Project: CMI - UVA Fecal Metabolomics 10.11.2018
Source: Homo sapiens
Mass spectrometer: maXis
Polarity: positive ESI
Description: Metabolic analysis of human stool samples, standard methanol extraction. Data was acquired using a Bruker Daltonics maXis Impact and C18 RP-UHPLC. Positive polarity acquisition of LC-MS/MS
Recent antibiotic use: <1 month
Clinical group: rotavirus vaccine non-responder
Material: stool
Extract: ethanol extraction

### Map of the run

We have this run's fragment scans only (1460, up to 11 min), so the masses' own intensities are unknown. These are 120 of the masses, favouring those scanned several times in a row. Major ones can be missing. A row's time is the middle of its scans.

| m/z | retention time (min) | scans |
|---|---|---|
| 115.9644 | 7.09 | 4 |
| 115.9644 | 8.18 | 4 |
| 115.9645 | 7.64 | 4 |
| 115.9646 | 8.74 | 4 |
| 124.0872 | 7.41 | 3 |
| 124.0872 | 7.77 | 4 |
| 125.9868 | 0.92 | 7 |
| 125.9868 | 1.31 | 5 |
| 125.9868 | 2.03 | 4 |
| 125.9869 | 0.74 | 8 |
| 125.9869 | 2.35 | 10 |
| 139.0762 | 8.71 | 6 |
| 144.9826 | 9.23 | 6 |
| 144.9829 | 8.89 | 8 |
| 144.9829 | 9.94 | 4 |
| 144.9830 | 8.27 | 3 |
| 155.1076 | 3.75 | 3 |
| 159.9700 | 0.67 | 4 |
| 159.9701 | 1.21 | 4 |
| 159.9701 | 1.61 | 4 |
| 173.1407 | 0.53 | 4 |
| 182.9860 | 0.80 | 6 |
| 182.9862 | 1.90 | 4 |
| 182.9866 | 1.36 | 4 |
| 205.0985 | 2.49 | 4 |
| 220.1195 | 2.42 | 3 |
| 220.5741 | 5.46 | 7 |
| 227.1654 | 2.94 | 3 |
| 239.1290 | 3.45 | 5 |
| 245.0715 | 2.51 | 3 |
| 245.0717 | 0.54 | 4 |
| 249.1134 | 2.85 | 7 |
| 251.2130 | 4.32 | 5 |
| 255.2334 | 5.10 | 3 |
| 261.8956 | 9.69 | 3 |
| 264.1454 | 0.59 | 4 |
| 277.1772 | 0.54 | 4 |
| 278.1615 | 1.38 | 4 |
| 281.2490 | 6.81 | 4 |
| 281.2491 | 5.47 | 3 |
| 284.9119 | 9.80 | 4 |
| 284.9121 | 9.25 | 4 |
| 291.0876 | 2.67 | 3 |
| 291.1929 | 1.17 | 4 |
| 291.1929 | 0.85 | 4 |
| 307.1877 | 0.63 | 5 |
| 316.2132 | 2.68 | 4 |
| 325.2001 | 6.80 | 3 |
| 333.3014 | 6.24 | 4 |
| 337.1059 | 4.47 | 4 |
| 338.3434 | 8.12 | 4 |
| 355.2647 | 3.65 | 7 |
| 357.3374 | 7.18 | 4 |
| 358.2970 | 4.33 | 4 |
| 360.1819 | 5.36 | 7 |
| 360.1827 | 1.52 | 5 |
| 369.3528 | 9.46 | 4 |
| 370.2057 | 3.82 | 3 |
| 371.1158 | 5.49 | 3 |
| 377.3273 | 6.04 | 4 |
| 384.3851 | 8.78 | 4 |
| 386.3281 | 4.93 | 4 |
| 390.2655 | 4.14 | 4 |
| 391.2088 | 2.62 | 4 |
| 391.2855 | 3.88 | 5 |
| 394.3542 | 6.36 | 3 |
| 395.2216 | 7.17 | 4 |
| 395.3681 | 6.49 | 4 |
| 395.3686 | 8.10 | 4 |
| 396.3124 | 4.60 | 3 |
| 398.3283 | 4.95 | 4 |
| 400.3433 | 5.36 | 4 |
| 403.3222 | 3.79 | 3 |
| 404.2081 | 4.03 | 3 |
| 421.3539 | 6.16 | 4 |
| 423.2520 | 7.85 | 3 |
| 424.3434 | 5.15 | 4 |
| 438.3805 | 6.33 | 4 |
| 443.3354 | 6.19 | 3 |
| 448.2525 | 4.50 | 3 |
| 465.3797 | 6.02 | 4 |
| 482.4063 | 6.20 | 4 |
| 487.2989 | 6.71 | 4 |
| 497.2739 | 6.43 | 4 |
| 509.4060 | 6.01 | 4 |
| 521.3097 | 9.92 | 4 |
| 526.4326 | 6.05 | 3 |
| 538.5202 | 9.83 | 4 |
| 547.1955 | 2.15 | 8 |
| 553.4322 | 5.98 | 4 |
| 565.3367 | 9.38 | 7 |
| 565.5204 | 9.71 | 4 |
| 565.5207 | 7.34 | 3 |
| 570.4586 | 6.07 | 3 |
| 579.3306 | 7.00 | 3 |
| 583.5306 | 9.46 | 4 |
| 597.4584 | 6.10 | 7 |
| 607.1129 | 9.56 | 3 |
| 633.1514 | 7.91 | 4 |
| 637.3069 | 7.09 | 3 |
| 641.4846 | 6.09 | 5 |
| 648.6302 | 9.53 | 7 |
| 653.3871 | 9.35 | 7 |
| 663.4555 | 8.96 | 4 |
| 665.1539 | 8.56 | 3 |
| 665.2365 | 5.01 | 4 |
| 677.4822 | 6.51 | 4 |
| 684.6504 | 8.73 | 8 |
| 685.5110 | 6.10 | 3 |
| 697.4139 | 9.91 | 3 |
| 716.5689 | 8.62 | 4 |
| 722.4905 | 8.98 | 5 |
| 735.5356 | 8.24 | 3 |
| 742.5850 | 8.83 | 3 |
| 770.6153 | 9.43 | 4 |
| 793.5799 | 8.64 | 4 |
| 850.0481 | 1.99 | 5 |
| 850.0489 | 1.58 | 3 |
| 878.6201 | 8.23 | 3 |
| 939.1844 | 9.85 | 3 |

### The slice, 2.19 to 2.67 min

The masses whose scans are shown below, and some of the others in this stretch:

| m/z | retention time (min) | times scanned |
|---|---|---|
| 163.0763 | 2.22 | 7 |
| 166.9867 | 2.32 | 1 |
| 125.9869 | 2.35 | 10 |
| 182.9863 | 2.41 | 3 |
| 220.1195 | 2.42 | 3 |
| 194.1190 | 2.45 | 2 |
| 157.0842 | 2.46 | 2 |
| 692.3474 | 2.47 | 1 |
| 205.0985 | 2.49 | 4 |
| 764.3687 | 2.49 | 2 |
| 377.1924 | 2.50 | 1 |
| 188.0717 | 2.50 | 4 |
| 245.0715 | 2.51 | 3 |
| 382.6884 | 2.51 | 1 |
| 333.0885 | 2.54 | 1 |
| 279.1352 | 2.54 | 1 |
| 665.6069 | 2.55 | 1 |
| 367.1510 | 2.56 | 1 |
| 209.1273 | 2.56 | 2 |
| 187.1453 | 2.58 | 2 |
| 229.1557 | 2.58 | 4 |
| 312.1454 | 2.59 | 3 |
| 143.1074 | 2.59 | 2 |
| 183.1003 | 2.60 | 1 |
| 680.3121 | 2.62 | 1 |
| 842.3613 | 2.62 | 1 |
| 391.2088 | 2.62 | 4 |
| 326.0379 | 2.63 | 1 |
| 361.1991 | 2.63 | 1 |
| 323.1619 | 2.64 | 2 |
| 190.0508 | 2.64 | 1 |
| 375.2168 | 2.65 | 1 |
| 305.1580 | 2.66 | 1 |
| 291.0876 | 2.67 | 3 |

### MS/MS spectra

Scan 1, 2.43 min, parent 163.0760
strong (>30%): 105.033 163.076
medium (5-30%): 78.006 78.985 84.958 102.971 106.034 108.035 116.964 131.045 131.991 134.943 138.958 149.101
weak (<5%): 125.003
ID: C10H11O2+; most likely C10H10O2 as [M+H]+. No structure assigned.

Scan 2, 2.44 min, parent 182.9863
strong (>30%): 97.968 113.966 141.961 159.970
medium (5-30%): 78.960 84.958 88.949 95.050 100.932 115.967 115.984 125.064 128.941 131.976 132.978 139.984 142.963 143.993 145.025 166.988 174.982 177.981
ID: Reads as inorganic or metal-containing ion.

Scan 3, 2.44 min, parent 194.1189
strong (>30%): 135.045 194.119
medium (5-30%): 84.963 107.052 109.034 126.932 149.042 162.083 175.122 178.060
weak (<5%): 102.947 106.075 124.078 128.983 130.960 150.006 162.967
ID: The ion is C11H16NO2+. This scan alone may not settle the call.

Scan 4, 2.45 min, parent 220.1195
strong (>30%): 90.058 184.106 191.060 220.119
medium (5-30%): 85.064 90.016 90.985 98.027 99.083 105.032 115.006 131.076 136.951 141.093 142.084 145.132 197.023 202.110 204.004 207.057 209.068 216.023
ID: The ion is C9H18NO5+. This scan alone may not settle the call. Some main peaks are unassigned, so the spectrum may be mixed.

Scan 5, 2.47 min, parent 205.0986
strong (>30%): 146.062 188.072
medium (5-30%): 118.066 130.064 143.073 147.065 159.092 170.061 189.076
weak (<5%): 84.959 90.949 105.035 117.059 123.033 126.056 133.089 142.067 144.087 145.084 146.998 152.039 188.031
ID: The ion is C11H13N2O2+. This scan alone may not settle the call.

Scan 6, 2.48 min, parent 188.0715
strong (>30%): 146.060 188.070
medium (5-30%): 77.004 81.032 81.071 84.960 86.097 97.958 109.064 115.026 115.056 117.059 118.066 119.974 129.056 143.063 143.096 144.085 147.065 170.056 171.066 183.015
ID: The ion is C11H10NO2+.

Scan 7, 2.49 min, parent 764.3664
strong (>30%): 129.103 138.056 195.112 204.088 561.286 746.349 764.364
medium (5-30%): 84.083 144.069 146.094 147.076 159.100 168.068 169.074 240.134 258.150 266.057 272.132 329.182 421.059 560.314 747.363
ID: Precursor loses C8H13NO5 to 561.286. Fragments with one fitting formula: 138.056 C7H8NO2+. No confident formula. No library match.

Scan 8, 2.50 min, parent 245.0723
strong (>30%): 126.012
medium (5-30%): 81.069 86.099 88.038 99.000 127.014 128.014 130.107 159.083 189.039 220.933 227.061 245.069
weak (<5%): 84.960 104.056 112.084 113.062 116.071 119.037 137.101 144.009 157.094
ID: C8H13N4O3S+; most likely C8H12N4O3S as [M+H]+. No structure assigned. This scan alone may not settle the call.
Fragment ions: 81.069: C6H9+; 126.012: C4H4N3S+; 227.061: C8H11N4O2S+ (loss of H2O); 245.069: C8H13N4O3S+ (precursor)

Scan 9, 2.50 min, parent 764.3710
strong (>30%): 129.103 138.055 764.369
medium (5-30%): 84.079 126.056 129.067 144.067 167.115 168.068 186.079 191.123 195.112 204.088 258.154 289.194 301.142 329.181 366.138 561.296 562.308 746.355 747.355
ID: Best ion formula, uncertain: C31H54N7O15+.
Fragment ions: 126.056: C6H8NO2+; 129.103: C6H13N2O+; 138.055: C7H8NO2+; 144.067: C6H10NO3+; 167.115: C4H15N4O3+; 168.068: C11H8N2+•; 186.079: C9H8N5+; 195.112: C10H15N2O2+; 301.142: C14H17N6O2+; 561.296: C28H41N4O8+; 746.355: C31H52N7O14+ (loss of H2O); 764.369: C31H54N7O15+ (precursor)
Candidates for C31H53N7O15 [M+H]+, with the chance of each: CC(=O)NC1C(O)OC(CO)C(O)C1OC(C)C(=O)NC(C)C(=O)NC(CCC(=O)NC(CCCCN)C(=O)NC(C)C(=O)NC(C)C(=O)O)C(=O)O: 0.08; (NAG)(anMUR)-AqK, CC(=O)NC1C(OC2C3COC(O3)C(N)C2OC(C)C(=O)NC(C)C(=O)NC(CCC(=O)NC(CCCCN)C(=O)O)C(N)=O)OC(CO)C(O)C1O: 0.07; something else: 0.85

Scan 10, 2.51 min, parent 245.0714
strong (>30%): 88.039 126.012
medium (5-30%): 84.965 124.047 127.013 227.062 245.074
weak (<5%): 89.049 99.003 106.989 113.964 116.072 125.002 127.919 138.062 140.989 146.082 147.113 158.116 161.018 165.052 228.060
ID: C8H13N4O3S+; most likely C8H12N4O3S as [M+H]+. No structure assigned.
Fragment ions: 88.039: C3H6NO2+; 126.012: C4H4N3S+

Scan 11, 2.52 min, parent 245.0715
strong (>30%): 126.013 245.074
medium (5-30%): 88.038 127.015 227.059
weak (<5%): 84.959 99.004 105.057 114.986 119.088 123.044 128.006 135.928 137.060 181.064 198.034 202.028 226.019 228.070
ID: [M+H]+ of C8H12N4O3S; a weak lead is CON=C(C(=O)NCCO)c1csc(N)n1 or something close to it.
Fragment ions: 126.013: C4H4N3S+; 245.074: C8H13N4O3S+ (precursor)
Candidates for C8H12N4O3S [M+H]+, with the chance of each: CON=C(C(=O)NCCO)c1csc(N)n1: 0.31; something else: 0.69

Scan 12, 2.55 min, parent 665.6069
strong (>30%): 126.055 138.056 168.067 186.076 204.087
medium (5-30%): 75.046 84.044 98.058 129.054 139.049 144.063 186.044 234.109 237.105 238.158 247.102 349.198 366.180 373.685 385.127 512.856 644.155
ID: Fragments with one fitting formula: 168.067 C8H10NO3+, 138.056 C7H8NO2+, 126.055 C6H8NO2+, 84.044 C4H6NO+. Often a marker: 84.044 (glutamate or glutamine fragment); isomers are possible. No confident formula. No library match.

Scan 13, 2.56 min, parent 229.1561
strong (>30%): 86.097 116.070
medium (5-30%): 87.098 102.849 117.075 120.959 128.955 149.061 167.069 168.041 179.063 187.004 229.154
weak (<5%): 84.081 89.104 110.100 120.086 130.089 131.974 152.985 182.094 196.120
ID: C11H21N2O3+; most likely C11H20N2O3 as [M+H]+. No structure assigned. Class: Carboxylic acids and derivatives.
Fragment ions: 84.081: C5H10N+; 86.097: C5H12N+; 116.070: C5H10NO2+; 229.154: C11H21N2O3+ (precursor)
Candidates for C11H20N2O3 [M+H]+, with the chance of each: H-Ile-Pro-OH, CCC(C)C(N)C(=O)N1CCCC1C(=O)O: 0.10; Leucylproline, CC(C)CC(N)C(=O)N1CCCC1C(=O)O: 0.07; something else: 0.83

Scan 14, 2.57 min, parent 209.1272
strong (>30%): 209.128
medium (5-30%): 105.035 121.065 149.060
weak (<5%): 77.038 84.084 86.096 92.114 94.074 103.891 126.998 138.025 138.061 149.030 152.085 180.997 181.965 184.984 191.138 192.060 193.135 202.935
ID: Fragments with one fitting formula: 121.065 C8H9O+, 86.096 C5H12N+, 77.038 C6H5+. No confident formula. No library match.

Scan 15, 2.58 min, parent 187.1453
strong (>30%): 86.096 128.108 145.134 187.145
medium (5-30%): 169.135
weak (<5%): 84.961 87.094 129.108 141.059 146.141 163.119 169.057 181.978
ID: N-(5-acetamidopentyl)acetamide, CC(=O)NCCCCCNC(C)=O; C9H18N2O2, [M+H]+. No standard was run. Class: Carboxylic acids and derivatives.
Fragment ions: 86.096: C5H12N+; 128.108: C7H14NO+ (*CCCCCNC(C)=O); 145.134: C7H17N2O+ (loss of C2H2O); 169.135: C9H17N2O+ (loss of H2O); 187.145: C9H19N2O2+ (precursor)
Candidates for C9H18N2O2 [M+H]+, with the chance of each: N-(5-acetamidopentyl)acetamide, CC(=O)NCCCCCNC(C)=O: 0.98; something else: 0.02

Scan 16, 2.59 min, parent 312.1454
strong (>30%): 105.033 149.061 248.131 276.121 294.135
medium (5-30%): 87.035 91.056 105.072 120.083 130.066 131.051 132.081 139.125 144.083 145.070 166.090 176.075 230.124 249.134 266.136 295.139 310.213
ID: C15H22NO6+; most likely C15H21NO6 as [M+H]+. No structure assigned. This scan alone may not settle the call.
Fragment ions: 105.033: C7H5O+; 130.066: C9H8N+; 132.081: C9H10N+; 149.061: C9H9O2+; 294.135: C15H20NO5+ (loss of H2O)
Candidates for C15H21NO6 [M+H]+, with the chance of each: CC1OC(O)(CNC(Cc2ccccc2)C(=O)O)C(O)C1O (in silico): 0.13; CC1OC(O)C(NC(Cc2ccccc2)C(=O)O)C(O)C1O (in silico): 0.03; something else: 0.84

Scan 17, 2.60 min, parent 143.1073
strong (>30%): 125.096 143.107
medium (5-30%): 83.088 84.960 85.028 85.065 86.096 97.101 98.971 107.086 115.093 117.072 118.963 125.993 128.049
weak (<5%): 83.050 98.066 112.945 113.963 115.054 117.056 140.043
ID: Precursor loses H2O to 125.096, 2 H2O to 107.086, CH2O2 to 97.101. Fragments with one fitting formula: 97.101 C7H13+, 85.065 C5H9O+, 85.028 C4H5O2+, 83.050 C5H7O+. No confident formula. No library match.

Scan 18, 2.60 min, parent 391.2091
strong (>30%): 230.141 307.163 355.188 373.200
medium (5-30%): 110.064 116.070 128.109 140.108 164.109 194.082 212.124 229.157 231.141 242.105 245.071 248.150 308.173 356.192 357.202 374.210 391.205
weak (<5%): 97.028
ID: C17H31N2O8+; most likely C17H30N2O8 as [M+H]+. No structure assigned. Class: Carboxylic acids and derivatives. This scan alone may not settle the call.
Fragment ions: 97.028: C5H5O2+; 116.070: C5H10NO2+; 140.108: C8H14NO+; 194.082: C10H12NO3+; 248.150: C11H22NO5+; 308.173: C13H26NO7+ (loss of C4H5NO); 355.188: C17H27N2O6+ (loss of 2 H2O); 391.205: C17H31N2O8+ (precursor)
Candidates for C17H30N2O8 [M+H]+, with the chance of each: CC(C)CC(NCC(=O)C(O)C(O)C(O)CO)C(=O)N1CCCC1C(=O)O (in silico): 0.13; something else: 0.87

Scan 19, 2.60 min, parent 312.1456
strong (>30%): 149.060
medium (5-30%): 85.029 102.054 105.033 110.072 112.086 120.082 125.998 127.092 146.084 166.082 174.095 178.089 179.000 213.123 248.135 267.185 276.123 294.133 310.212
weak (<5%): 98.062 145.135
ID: Best ion formula, uncertain: C15H22NO6+.
Fragment ions: 85.029: C4H5O2+; 149.060: C9H9O2+; 276.123: C15H18NO4+ (loss of 2 H2O); 294.133: C15H20NO5+ (loss of H2O)

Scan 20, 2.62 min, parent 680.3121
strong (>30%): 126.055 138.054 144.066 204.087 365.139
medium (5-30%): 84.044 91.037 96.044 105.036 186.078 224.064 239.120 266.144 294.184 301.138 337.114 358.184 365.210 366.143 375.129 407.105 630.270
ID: Fragments with one fitting formula: 144.066 C6H10NO3+. No confident formula. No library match.

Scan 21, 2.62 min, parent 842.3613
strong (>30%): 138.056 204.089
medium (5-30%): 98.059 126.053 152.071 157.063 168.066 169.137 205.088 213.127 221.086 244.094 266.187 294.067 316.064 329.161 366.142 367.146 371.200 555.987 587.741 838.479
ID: Best ion formula, uncertain: C43H56NO16+.
Fragment ions: 98.059: C5H8NO+; 138.056: C7H8NO2+; 152.071: C8H10NO2+; 168.066: C8H10NO3+; 213.127: C15H17O+; 244.094: C11H16O6+•; 294.067: C6H16NO12+; 329.161: C16H25O7+; 366.142: C14H24NO10+; 371.200: C26H27O2+

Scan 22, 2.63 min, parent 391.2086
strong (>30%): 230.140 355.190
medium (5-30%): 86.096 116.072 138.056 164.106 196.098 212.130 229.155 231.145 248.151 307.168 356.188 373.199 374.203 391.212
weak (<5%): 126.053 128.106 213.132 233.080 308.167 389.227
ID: C17H31N2O8+; most likely C17H30N2O8 as [M+H]+. No structure assigned. Class: Carboxylic acids and derivatives. This scan alone may not settle the call.
Fragment ions: 86.096: C5H12N+; 116.072: C5H10NO2+; 138.056: C7H8NO2+; 196.098: C10H14NO3+; 212.130: C11H18NO3+; 229.155: C11H21N2O3+; 230.140: C11H20NO4+; 248.151: C11H22NO5+; 307.168: C16H23N2O4+; 373.199: C17H29N2O7+ (loss of H2O); 391.212: C17H31N2O8+ (precursor)

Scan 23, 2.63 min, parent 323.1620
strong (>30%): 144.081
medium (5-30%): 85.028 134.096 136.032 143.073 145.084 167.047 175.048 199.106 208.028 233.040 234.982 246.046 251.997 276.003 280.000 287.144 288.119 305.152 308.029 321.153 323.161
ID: Best ion formula, uncertain: C16H23N2O5+.
Fragment ions: 85.028: C4H5O2+; 144.081: C10H10N+; 305.152: C16H21N2O4+ (loss of H2O); 323.161: C16H23N2O5+ (precursor)

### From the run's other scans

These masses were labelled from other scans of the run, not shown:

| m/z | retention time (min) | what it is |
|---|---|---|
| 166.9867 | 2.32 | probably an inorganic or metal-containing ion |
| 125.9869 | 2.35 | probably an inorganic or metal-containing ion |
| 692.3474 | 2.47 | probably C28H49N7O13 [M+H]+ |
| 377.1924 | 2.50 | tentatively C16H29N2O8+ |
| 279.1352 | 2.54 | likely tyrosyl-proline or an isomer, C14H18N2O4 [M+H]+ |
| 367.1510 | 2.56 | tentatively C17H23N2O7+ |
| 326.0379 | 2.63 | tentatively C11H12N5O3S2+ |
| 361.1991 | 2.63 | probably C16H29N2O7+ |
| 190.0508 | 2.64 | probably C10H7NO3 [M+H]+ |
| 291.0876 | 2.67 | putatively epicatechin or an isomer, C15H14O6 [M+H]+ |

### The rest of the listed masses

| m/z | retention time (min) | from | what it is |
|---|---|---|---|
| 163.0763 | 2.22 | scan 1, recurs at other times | probably C10H10O2 [M+H]+ (perhaps background, or a peak's tail) |
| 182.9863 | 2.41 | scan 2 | probably an inorganic or metal-containing ion |
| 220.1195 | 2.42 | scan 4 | probably C9H18NO5+ (the spectrum may be mixed) |
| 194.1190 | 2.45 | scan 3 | probably C11H16NO2+ |
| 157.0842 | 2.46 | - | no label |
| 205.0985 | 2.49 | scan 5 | probably C11H13N2O2+ |
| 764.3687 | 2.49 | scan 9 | tentatively C31H54N7O15+ |
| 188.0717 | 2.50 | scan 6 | probably C11H10NO2+ |
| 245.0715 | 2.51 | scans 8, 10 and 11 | tentatively CON=C(C(=O)NCCO)c1csc(N)n1 or an isomer, C8H12N4O3S [M+H]+ |
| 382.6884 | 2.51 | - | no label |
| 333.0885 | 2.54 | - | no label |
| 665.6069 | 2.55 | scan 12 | no label |
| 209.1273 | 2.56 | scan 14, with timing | probably [M+Na]+ of the molecule that gives 187.1453 (N-(5-acetamidopentyl)acetamide) |
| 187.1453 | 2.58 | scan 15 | N-(5-acetamidopentyl)acetamide, C9H18N2O2 [M+H]+ |
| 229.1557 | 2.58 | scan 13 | probably C11H20N2O3 [M+H]+ |
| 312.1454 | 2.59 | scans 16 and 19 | probably C15H21NO6 [M+H]+ |
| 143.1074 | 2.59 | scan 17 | no label |
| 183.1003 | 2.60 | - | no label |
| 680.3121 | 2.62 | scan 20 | no label |
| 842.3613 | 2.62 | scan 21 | tentatively C43H56NO16+ |
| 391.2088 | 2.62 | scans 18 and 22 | probably C17H30N2O8 [M+H]+ |
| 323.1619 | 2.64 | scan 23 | tentatively C16H23N2O5+ |
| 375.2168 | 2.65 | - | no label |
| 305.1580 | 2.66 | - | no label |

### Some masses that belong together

- At 2.58 min, 2 masses probably come from one molecule, N-(5-acetamidopentyl)acetamide (C9H18N2O2): 187.1453 [M+H]+ and 209.1273 [M+Na]+.